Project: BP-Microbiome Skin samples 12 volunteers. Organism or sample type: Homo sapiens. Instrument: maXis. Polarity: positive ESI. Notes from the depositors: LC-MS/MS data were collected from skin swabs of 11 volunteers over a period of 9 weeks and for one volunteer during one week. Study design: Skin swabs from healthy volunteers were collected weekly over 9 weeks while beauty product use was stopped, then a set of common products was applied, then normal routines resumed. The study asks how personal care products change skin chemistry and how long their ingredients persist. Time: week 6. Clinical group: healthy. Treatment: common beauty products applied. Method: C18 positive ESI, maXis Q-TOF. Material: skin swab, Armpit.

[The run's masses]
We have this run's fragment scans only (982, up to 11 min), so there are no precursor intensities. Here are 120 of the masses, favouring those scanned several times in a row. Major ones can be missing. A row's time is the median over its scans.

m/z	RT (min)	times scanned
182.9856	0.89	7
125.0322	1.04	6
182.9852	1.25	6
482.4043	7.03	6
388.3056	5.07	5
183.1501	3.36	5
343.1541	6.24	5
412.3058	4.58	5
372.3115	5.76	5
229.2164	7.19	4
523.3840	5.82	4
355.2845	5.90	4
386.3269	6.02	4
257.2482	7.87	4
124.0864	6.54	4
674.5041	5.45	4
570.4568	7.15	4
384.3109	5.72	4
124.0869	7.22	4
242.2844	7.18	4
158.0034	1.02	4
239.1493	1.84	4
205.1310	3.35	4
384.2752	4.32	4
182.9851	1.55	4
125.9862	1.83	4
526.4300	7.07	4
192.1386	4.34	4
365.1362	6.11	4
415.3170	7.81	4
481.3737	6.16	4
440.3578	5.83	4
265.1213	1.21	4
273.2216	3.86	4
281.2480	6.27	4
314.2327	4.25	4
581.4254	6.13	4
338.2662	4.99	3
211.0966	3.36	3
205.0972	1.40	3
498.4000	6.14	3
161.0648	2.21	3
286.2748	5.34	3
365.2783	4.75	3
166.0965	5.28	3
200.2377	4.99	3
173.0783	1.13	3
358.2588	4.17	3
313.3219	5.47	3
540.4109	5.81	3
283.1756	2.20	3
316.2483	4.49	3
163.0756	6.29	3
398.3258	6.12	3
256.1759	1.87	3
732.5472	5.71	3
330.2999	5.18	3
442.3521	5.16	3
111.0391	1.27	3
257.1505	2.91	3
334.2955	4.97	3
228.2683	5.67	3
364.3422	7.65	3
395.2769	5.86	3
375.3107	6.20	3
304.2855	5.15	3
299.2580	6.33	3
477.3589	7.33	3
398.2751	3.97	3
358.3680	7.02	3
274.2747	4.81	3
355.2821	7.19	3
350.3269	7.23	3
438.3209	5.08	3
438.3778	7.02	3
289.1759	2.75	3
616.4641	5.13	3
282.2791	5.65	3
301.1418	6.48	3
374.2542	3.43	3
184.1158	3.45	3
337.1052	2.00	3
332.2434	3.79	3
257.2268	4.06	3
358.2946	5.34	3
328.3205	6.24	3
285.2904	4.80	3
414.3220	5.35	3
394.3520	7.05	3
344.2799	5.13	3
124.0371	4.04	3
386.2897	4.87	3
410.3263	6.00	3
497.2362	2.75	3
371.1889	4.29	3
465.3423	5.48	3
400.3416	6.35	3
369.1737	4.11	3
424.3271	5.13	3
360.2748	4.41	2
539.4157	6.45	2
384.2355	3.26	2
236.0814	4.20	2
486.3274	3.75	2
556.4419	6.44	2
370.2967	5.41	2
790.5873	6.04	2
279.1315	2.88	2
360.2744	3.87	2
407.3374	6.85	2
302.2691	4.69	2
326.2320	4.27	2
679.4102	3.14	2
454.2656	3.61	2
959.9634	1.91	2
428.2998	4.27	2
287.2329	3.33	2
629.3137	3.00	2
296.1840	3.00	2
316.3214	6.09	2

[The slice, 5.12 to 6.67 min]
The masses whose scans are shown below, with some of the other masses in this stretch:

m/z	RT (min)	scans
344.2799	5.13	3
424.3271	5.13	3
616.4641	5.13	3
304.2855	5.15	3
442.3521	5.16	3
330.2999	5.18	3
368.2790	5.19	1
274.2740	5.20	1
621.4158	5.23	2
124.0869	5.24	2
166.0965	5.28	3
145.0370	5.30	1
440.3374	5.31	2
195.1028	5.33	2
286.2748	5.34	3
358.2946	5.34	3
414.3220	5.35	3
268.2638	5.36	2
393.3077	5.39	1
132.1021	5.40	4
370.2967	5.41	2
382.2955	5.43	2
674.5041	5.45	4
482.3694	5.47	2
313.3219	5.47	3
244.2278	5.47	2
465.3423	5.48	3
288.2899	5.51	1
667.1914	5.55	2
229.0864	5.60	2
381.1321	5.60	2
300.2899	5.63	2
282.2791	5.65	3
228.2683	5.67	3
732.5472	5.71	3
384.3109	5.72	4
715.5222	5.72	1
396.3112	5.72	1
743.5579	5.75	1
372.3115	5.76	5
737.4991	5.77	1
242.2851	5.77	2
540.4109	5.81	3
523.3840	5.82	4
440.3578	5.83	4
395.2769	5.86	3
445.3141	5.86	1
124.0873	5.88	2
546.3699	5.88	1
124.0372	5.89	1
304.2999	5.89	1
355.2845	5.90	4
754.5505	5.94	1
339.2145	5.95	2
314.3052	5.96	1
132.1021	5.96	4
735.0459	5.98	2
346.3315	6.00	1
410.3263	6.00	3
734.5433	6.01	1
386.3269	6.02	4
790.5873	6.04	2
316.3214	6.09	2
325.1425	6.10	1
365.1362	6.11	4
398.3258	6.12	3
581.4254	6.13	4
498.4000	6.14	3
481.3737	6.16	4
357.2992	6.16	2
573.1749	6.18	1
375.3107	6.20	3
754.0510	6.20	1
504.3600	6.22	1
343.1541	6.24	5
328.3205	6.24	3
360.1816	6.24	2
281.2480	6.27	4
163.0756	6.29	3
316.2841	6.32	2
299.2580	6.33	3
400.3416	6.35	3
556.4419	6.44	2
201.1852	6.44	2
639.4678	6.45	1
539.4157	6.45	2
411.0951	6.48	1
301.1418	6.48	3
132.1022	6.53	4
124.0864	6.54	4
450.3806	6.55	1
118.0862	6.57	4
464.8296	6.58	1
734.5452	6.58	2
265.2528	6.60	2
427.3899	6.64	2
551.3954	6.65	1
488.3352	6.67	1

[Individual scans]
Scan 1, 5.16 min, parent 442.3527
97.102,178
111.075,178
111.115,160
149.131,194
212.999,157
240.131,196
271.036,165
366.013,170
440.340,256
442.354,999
Lipid: CAR 18:1;O (C25H47NO5, [M+H]+).
Annotated peaks:
  442.354 = precursor
  149.131 = C11H17+
  111.115 = C8H15+
  97.102 = C7H13+

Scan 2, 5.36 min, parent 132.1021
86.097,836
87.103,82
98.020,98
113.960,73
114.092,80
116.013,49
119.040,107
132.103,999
Likely formula C6H13NO2 ([M+H]+, ion C6H14NO2+).
Annotated peaks:
  132.103 = precursor
  114.092 = C6H12NO+ (H2O lost)
  86.097 = C5H12N+ (CH2O2 lost)
Ranked candidates for C6H13NO2 [M+H]+:
  Leucine, CC(C)CC(N)C(=O)O (0.30)
  Isoleucine, CCC(C)C(N)C(=O)O (0.07)
  something else (0.63)

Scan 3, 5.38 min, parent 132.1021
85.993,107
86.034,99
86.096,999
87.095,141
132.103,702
Likely formula C6H13NO2 ([M+H]+, ion C6H14NO2+). Likely class: Carboxylic acids and derivatives.
Annotated peaks:
  132.103 = precursor
  86.096 = C5H12N+ (CH2O2 lost)
Ranked candidates for C6H13NO2 [M+H]+:
  Leucine, CC(C)CC(N)C(=O)O (0.37)
  Isoleucine, CCC(C)C(N)C(=O)O (0.03)
  something else (0.60)

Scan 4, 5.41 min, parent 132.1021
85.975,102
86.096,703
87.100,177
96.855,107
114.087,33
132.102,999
Likely formula C6H13NO2 ([M+H]+, ion C6H14NO2+). Likely class: Carboxylic acids and derivatives.
Annotated peaks:
  132.102 = precursor
  86.096 = C5H12N+ (CH2O2 lost)
Ranked candidates for C6H13NO2 [M+H]+:
  Isoleucine, CCC(C)C(N)C(=O)O (0.25)
  Leucine, CC(C)CC(N)C(=O)O (0.04)
  something else (0.71)

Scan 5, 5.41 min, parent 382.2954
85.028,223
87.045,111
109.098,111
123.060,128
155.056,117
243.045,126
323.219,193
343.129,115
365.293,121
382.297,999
Lipid: CAR 15:2 (C22H39NO4, [M+H]+).
Annotated peaks:
  382.297 = precursor
  323.219 = C19H31O4+ (C3H9N lost)
  87.045 = C4H7O2+
  85.028 = C4H5O2+

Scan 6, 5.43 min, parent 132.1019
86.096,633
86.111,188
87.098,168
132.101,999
Likely formula C6H13NO2 ([M+H]+, ion C6H14NO2+).
Annotated peaks:
  132.101 = precursor
  86.096 = C5H12N+ (CH2O2 lost)

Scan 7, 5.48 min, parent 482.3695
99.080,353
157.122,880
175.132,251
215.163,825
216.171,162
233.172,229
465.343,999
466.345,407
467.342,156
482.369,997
Likely formula C24H48O8 ([M+NH4]+, ion C24H52NO8+).
Annotated peaks:
  482.369 = precursor
  465.343 = C24H49O8+ (NH3 lost)
  233.172 = C12H25O4+
  215.163 = C12H23O3+
  175.132 = C9H19O3+
  157.122 = C9H17O2+
  99.080 = C6H11O+
Ranked candidates for C24H48O8 [M+NH4]+:
  CCC(C)(C)C(=O)OCCCOCCCOCCCOCCCOCCCOCCCO (0.10)
  C=CCOCC(C)OCC(C)OCC(C)OCC(C)OCC(C)OCC(C)OCC(C)O (in silico) (0.09)
  something else (0.81)

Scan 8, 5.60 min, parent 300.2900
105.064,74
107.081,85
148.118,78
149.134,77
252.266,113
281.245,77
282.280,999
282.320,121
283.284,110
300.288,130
The ion is C18H38NO2+.
Annotated peaks:
  300.288 = precursor
  282.280 = C18H36NO+ (H2O lost)
  252.266 = C17H34N+ (CH4O2 lost)
  149.134 = C11H17+

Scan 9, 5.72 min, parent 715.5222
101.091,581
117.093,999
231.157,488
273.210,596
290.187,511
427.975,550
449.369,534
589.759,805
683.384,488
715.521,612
Ion formula probably C36H75O13+. This scan alone may not settle the call. Much of the strong signal is not assigned to this ion.

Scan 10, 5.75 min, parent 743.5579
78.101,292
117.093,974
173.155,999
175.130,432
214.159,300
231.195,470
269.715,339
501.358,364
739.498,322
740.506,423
By mass alone: 173.155 C10H21O2+.

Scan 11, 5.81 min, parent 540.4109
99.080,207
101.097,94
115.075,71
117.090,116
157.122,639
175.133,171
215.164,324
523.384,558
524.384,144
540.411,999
The ion is C27H58NO9+.
Annotated peaks:
  540.411 = precursor
  524.384 = C26H54NO9+ (CH4 lost)
  523.384 = C27H55O9+ (NH3 lost)
  215.164 = C12H23O3+
  175.133 = C9H19O3+
  157.122 = C9H17O2+
  117.090 = C6H13O2+
  115.075 = C6H11O2+
  101.097 = C6H13O+
  99.080 = C6H11O+

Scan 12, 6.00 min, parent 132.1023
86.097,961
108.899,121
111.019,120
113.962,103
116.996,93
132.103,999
Likely formula C6H13NO2 ([M+H]+, ion C6H14NO2+). Likely class: Carboxylic acids and derivatives.
Annotated peaks:
  132.103 = precursor
  86.097 = C5H12N+ (CH2O2 lost)

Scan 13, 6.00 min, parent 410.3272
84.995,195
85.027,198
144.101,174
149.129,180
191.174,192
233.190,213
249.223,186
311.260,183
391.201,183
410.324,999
acylcarnitine; CAR 17:2; C24H43NO4; [M+H]+.
Annotated peaks:
  410.324 = precursor
  233.190 = C16H25O+
  144.101 = C7H14NO2+
  85.027 = C4H5O2+

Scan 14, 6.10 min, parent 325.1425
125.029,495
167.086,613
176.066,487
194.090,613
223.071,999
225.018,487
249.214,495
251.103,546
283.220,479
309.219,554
Ion formula probably C20H21O4+. Another ion of the same compound would help confirm this. Much of the strong signal is not assigned to this ion.

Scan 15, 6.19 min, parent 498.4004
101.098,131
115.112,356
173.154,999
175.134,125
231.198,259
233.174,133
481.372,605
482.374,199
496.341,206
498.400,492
The ion is C25H56NO8+.
Annotated peaks:
  498.400 = precursor
  481.372 = C25H53O8+ (NH3 lost)
  233.174 = C12H25O4+
  175.134 = C9H19O3+
  173.154 = C10H21O2+
  115.112 = C7H15O+

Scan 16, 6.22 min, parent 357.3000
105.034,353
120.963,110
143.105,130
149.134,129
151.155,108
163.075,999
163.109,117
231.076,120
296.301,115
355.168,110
Ion formula probably C21H41O4+.

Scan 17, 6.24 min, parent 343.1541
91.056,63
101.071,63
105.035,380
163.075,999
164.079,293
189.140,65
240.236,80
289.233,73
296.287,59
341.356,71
Likely Di(propylene glycol) dibenzoate, CC(COCC(C)OC(=O)c1ccccc1)OC(=O)c1ccccc1 (C20H22O5, [M+H]+). This scan alone may not settle the call.
Annotated peaks:
  163.075 = C10H11O2+ (*CC(C)OC(=O)c1ccccc1)
  105.035 = C7H5O+ benzoyl
Ranked candidates for C20H22O5 [M+H]+:
  Di(propylene glycol) dibenzoate, CC(COCC(C)OC(=O)c1ccccc1)OC(=O)c1ccccc1 (0.78)
  2-(2-benzoyloxypropoxy)propyl benzoate, CC(COC(=O)c1ccccc1)OCC(C)OC(=O)c1ccccc1 (0.04)
  3-(3-benzoyloxypropoxy)propyl benzoate, O=C(OCCCOCCCOC(=O)c1ccccc1)c1ccccc1 (0.03)
  something else (0.15)

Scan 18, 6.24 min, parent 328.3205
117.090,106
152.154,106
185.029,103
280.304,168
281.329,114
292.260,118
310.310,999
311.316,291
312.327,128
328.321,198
The ion is C20H42NO2+.
Annotated peaks:
  328.321 = precursor
  310.310 = C20H40NO+ (H2O lost)
  117.090 = C6H13O2+
Ranked candidates for C20H41NO2 [M+H]+:
  N,N-Dimethylsphingosine, CCCCCCCCCCCCCC=CC(O)C(CO)N(C)C (0.14)
  something else (0.86)

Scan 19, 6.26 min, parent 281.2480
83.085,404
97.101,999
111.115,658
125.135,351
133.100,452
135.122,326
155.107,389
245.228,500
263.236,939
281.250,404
The ion is C18H33O2+.

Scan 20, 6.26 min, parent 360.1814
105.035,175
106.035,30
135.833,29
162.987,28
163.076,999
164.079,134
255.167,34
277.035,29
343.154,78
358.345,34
Appears at about the same time as scan 17, and together they fit one molecule, C20H22O5, as [M+H]+ there and [M+NH4]+ here. [M+NH4]+ of C20H22O5; probably Di(propylene glycol) dibenzoate, CC(COCC(C)OC(=O)c1ccccc1)OC(=O)c1ccccc1 or a near isomer. Likely class: Benzene and substituted derivatives. This scan alone may not settle the call.
Annotated peaks:
  343.154 = C20H23O5+ (NH3 lost)
  163.076 = C10H11O2+
  105.035 = C7H5O+
Ranked candidates for C20H22O5 [M+NH4]+:
  Di(propylene glycol) dibenzoate, CC(COCC(C)OC(=O)c1ccccc1)OC(=O)c1ccccc1 (0.46)
  2-(2-benzoyloxypropoxy)propyl benzoate, CC(COC(=O)c1ccccc1)OCC(C)OC(=O)c1ccccc1 (0.19)
  2-(1-benzoyloxypropan-2-yloxy)propyl benzoate, CC(COC(=O)c1ccccc1)OC(C)COC(=O)c1ccccc1 (0.09)
  3-(3-benzoyloxypropoxy)propyl benzoate, O=C(OCCCOCCCOC(=O)c1ccccc1)c1ccccc1 (0.08)
  something else (0.18)

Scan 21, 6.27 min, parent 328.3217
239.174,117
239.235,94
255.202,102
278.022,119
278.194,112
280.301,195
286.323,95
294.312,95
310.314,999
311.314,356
Ion formula probably C20H42NO2+.

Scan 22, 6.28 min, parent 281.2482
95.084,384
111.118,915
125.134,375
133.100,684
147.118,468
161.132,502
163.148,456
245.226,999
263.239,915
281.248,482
The ion is C18H33O2+.
Annotated peaks:
  281.248 = precursor
  263.239 = C18H31O+ (H2O lost)
  245.226 = C18H29+ (2 H2O lost)
  163.148 = C12H19+
  147.118 = C11H15+
  133.100 = C10H13+
  125.134 = C9H17+
  111.118 = C8H15+
  95.084 = C7H11+

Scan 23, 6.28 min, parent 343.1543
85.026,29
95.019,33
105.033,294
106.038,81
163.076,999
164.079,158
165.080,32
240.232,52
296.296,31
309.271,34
[M+H]+ of C20H22O5; probably Di(propylene glycol) dibenzoate, CC(COCC(C)OC(=O)c1ccccc1)OC(=O)c1ccccc1 or a near isomer. This scan alone may not settle the call.
Annotated peaks:
  163.076 = C10H11O2+
  105.033 = C7H5O+
Ranked candidates for C20H22O5 [M+H]+:
  Di(propylene glycol) dibenzoate, CC(COCC(C)OC(=O)c1ccccc1)OC(=O)c1ccccc1 (0.47)
  2-(2-benzoyloxypropoxy)propyl benzoate, CC(COC(=O)c1ccccc1)OCC(C)OC(=O)c1ccccc1 (0.05)
  3-(3-benzoyloxypropoxy)propyl benzoate, O=C(OCCCOCCCOC(=O)c1ccccc1)c1ccccc1 (0.05)
  something else (0.43)

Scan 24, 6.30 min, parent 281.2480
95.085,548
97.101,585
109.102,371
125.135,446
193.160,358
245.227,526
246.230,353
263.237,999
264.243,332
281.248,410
Likely formula C18H32O2 ([M+H]+, ion C18H33O2+). Likely class: Fatty Acyls.
Annotated peaks:
  281.248 = precursor
  263.237 = C18H31O+ (H2O lost)
  245.227 = C18H29+ (2 H2O lost)
  193.160 = C13H21O+ (C5H12O lost)
  109.102 = C8H13+
  97.101 = C7H13+
  95.085 = C7H11+

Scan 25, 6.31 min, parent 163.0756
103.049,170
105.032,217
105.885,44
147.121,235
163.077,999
Ion formula probably C10H11O2+.

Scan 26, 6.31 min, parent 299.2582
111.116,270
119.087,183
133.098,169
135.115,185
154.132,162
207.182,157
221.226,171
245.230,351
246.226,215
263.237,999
The ion is C18H35O3+. Much of the strong signal is not assigned to this ion.

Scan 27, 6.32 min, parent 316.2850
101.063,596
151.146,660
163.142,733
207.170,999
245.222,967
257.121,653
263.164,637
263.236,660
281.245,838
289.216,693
Ion formula probably C18H38NO3+. Much of the strong signal is not assigned to this ion.

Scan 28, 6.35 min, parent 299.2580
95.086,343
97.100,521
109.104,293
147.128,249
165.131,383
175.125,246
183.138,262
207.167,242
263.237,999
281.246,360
The ion is C18H35O3+. Much of the strong signal is not assigned to this ion.

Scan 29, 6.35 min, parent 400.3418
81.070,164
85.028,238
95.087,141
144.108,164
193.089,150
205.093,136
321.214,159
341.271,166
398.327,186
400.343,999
The ion is C23H46NO4+.

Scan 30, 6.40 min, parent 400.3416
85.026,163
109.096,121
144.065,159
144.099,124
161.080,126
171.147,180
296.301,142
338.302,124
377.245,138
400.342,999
Ion formula probably C23H46NO4+.

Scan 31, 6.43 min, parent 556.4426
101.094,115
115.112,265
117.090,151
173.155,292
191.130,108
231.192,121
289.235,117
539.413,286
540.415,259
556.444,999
The ion is C28H62NO9+. This scan alone may not settle the call.

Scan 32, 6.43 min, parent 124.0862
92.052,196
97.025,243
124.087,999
Ion formula probably C6H10N3+. This scan alone may not settle the call.

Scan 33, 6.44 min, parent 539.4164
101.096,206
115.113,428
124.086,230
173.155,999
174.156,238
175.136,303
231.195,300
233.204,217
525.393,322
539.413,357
Ion formula probably C28H59O9+. Much of the strong signal is not assigned to this ion.

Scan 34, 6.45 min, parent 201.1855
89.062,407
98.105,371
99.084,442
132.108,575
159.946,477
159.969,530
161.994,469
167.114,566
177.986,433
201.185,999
The ion is C12H25O2+. This scan alone may not settle the call. Much of the strong signal is not assigned to this ion.

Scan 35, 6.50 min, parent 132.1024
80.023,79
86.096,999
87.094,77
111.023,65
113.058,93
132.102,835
Likely formula C6H13NO2 ([M+H]+, ion C6H14NO2+). Likely class: Carboxylic acids and derivatives.
Annotated peaks:
  132.102 = precursor
  86.096 = C5H12N+ (CH2O2 lost)

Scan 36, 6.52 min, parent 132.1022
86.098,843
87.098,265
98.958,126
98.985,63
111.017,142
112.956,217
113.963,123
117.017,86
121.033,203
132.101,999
The ion is C6H14NO2+. This scan alone may not settle the call.

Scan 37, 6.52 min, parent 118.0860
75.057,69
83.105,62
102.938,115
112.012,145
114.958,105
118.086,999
Ion formula probably C5H12NO2+.

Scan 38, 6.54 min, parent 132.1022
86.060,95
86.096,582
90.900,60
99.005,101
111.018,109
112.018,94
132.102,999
Likely formula C6H13NO2 ([M+H]+, ion C6H14NO2+).
Annotated peaks:
  132.102 = precursor
  86.096 = C5H12N+ (CH2O2 lost)
  86.060 = C4H8NO+ (C2H6O lost)
Ranked candidates for C6H13NO2 [M+H]+:
  Leucine, CC(C)CC(N)C(=O)O (0.30)
  Isoleucine, CCC(C)C(N)C(=O)O (0.06)
  something else (0.64)

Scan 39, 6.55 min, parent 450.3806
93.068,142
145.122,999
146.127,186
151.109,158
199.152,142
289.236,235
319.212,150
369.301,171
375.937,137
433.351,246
Losses from the precursor: NH3 to 433.351. Candidate ion formulas, none certain: C24H52NO6+, score 0.18.

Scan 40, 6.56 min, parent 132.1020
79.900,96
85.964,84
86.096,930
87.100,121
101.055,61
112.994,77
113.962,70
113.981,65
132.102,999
[M+H]+ of C6H13NO2; a weak lead is Leucine, CC(C)CC(N)C(=O)O or something close to it. This scan alone may not settle the call.
Annotated peaks:
  132.102 = precursor
  86.096 = C5H12N+ (CH2O2 lost)

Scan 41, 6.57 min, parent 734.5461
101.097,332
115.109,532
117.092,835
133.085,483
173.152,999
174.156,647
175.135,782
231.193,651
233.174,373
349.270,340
By mass alone: 101.097 C6H13O+.

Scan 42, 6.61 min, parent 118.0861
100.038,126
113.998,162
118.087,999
Ion formula probably C5H12NO2+. This scan alone may not settle the call.

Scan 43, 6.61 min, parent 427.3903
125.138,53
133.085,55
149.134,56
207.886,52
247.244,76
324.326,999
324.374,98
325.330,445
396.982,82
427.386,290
Ion formula probably C25H51N2O3+.
Annotated peaks:
  427.386 = precursor
  324.326 = C21H42NO+
  149.134 = C11H17+
Ranked candidates for C25H50N2O3 [M+H]+:
  carboxymethyl-dimethyl-[3-(octadecanoylamino)propyl]azanium, CCCCCCCCCCCCCCCCCC(=O)NCCC[N+](C)(C)CC(=O)[O-] (0.38)
  CC(C)CCCCCCCCCCCCCCC(=O)NCCC[N+](C)(C)CC(=O)[O-] (0.04)
  something else (0.58)

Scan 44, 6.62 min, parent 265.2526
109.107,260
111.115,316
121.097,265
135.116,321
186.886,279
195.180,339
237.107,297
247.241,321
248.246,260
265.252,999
Ion formula probably C18H33O+. Much of the strong signal is not assigned to this ion.

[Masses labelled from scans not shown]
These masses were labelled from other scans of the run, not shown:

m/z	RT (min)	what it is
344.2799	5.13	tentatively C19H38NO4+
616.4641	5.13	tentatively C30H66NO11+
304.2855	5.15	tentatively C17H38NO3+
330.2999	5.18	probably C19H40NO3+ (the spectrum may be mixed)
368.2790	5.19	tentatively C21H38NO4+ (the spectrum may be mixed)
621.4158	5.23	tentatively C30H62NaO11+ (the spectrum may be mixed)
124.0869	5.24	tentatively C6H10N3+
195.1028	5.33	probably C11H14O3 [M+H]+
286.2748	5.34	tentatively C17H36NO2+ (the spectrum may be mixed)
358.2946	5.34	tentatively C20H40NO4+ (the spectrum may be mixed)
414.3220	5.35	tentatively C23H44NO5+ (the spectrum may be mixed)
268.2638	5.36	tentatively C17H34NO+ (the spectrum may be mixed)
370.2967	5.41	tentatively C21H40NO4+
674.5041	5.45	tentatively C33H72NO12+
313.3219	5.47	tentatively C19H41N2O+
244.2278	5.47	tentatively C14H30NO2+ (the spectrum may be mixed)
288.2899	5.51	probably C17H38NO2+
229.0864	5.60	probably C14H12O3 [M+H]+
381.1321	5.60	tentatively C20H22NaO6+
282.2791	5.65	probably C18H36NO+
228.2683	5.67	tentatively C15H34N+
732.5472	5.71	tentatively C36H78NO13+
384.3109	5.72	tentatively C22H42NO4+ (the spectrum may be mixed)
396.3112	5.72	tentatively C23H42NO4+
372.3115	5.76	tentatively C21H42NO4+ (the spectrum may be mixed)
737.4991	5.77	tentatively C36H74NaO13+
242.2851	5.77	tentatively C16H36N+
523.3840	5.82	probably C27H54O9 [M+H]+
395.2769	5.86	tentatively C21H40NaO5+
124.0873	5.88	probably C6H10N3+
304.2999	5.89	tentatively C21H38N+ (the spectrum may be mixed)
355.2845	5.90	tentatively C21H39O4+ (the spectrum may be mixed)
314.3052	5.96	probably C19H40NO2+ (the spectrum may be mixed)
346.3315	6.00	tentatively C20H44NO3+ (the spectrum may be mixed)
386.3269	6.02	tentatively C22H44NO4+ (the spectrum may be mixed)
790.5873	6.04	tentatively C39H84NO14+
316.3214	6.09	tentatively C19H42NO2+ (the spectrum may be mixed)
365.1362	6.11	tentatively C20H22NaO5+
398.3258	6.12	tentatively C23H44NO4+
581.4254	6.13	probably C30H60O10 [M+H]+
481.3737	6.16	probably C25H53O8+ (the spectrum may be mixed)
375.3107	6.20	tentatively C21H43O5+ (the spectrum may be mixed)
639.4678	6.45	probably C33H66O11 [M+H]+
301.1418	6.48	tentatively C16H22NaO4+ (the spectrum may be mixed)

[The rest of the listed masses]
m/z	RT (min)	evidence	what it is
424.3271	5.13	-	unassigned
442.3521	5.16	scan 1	CAR 18:1;O, C25H47NO5 [M+H]+
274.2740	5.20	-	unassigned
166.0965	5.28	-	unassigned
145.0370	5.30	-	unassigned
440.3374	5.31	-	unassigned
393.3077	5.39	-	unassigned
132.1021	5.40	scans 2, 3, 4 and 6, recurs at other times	probably C6H13NO2 [M+H]+ (perhaps background, or a peak's tail)
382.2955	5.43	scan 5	CAR 15:2, C22H39NO4 [M+H]+
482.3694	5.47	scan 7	probably C24H48O8 [M+NH4]+
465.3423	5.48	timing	probably [M+H]+ of the molecule that gives 482.3694 (C24H48O8)
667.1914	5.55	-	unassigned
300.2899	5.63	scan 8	C18H38NO2+
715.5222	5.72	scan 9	tentatively C36H75O13+ (the spectrum may be mixed)
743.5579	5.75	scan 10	unassigned
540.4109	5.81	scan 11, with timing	probably [M+NH4]+ of the molecule that gives 523.3840 (C27H54O9)
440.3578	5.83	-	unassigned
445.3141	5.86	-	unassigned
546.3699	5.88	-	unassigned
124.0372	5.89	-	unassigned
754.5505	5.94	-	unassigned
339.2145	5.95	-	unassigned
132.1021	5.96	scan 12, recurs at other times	probably C6H13NO2 [M+H]+ (perhaps background, or a peak's tail)
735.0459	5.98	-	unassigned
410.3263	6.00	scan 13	CAR 17:2, C24H43NO4 [M+H]+
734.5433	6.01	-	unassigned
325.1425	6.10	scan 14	tentatively C20H21O4+ (the spectrum may be mixed)
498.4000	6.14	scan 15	C25H56NO8+
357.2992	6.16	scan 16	tentatively C21H41O4+
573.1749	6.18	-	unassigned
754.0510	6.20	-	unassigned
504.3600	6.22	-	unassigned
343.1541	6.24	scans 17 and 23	likely Di(propylene glycol) dibenzoate, C20H22O5 [M+H]+, usually a lab contaminant
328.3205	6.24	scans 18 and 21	C20H42NO2+
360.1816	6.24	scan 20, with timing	probably [M+NH4]+ of the molecule that gives 343.1541 (likely Di(propylene glycol) dibenzoate), usually a lab contaminant
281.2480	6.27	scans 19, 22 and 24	probably C18H32O2 [M+H]+
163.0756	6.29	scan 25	tentatively C10H11O2+
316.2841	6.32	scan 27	tentatively C18H38NO3+ (the spectrum may be mixed)
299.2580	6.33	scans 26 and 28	probably C18H35O3+ (the spectrum may be mixed)
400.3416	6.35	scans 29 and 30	probably C23H46NO4+
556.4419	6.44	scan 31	probably C28H62NO9+
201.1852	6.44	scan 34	probably C12H25O2+ (the spectrum may be mixed)
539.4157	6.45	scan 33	tentatively C28H59O9+ (the spectrum may be mixed)
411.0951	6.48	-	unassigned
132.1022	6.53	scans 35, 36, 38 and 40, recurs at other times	tentatively Leucine or an isomer, C6H13NO2 [M+H]+ (perhaps background, or a peak's tail)
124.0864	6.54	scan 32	tentatively C6H10N3+
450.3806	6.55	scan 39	unassigned
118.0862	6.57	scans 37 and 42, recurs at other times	tentatively C5H12NO2+ (perhaps background, or a peak's tail)
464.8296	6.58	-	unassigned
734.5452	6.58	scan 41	unassigned
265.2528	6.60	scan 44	tentatively C18H33O+ (the spectrum may be mixed)
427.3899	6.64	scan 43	tentatively C25H51N2O3+
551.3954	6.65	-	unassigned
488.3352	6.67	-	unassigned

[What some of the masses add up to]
- At 5.47 min, 2 masses probably come from one molecule, C24H48O8: 482.3694 [M+NH4]+ and 465.3423 [M+H]+.
- At 5.82 min, 2 masses probably come from one molecule, C27H54O9: 523.3840 [M+H]+ and 540.4109 [M+NH4]+.
- At 6.24 min, 2 masses probably come from one molecule, likely Di(propylene glycol) dibenzoate (C20H22O5), usually a lab contaminant: 343.1541 [M+H]+ and 360.1816 [M+NH4]+.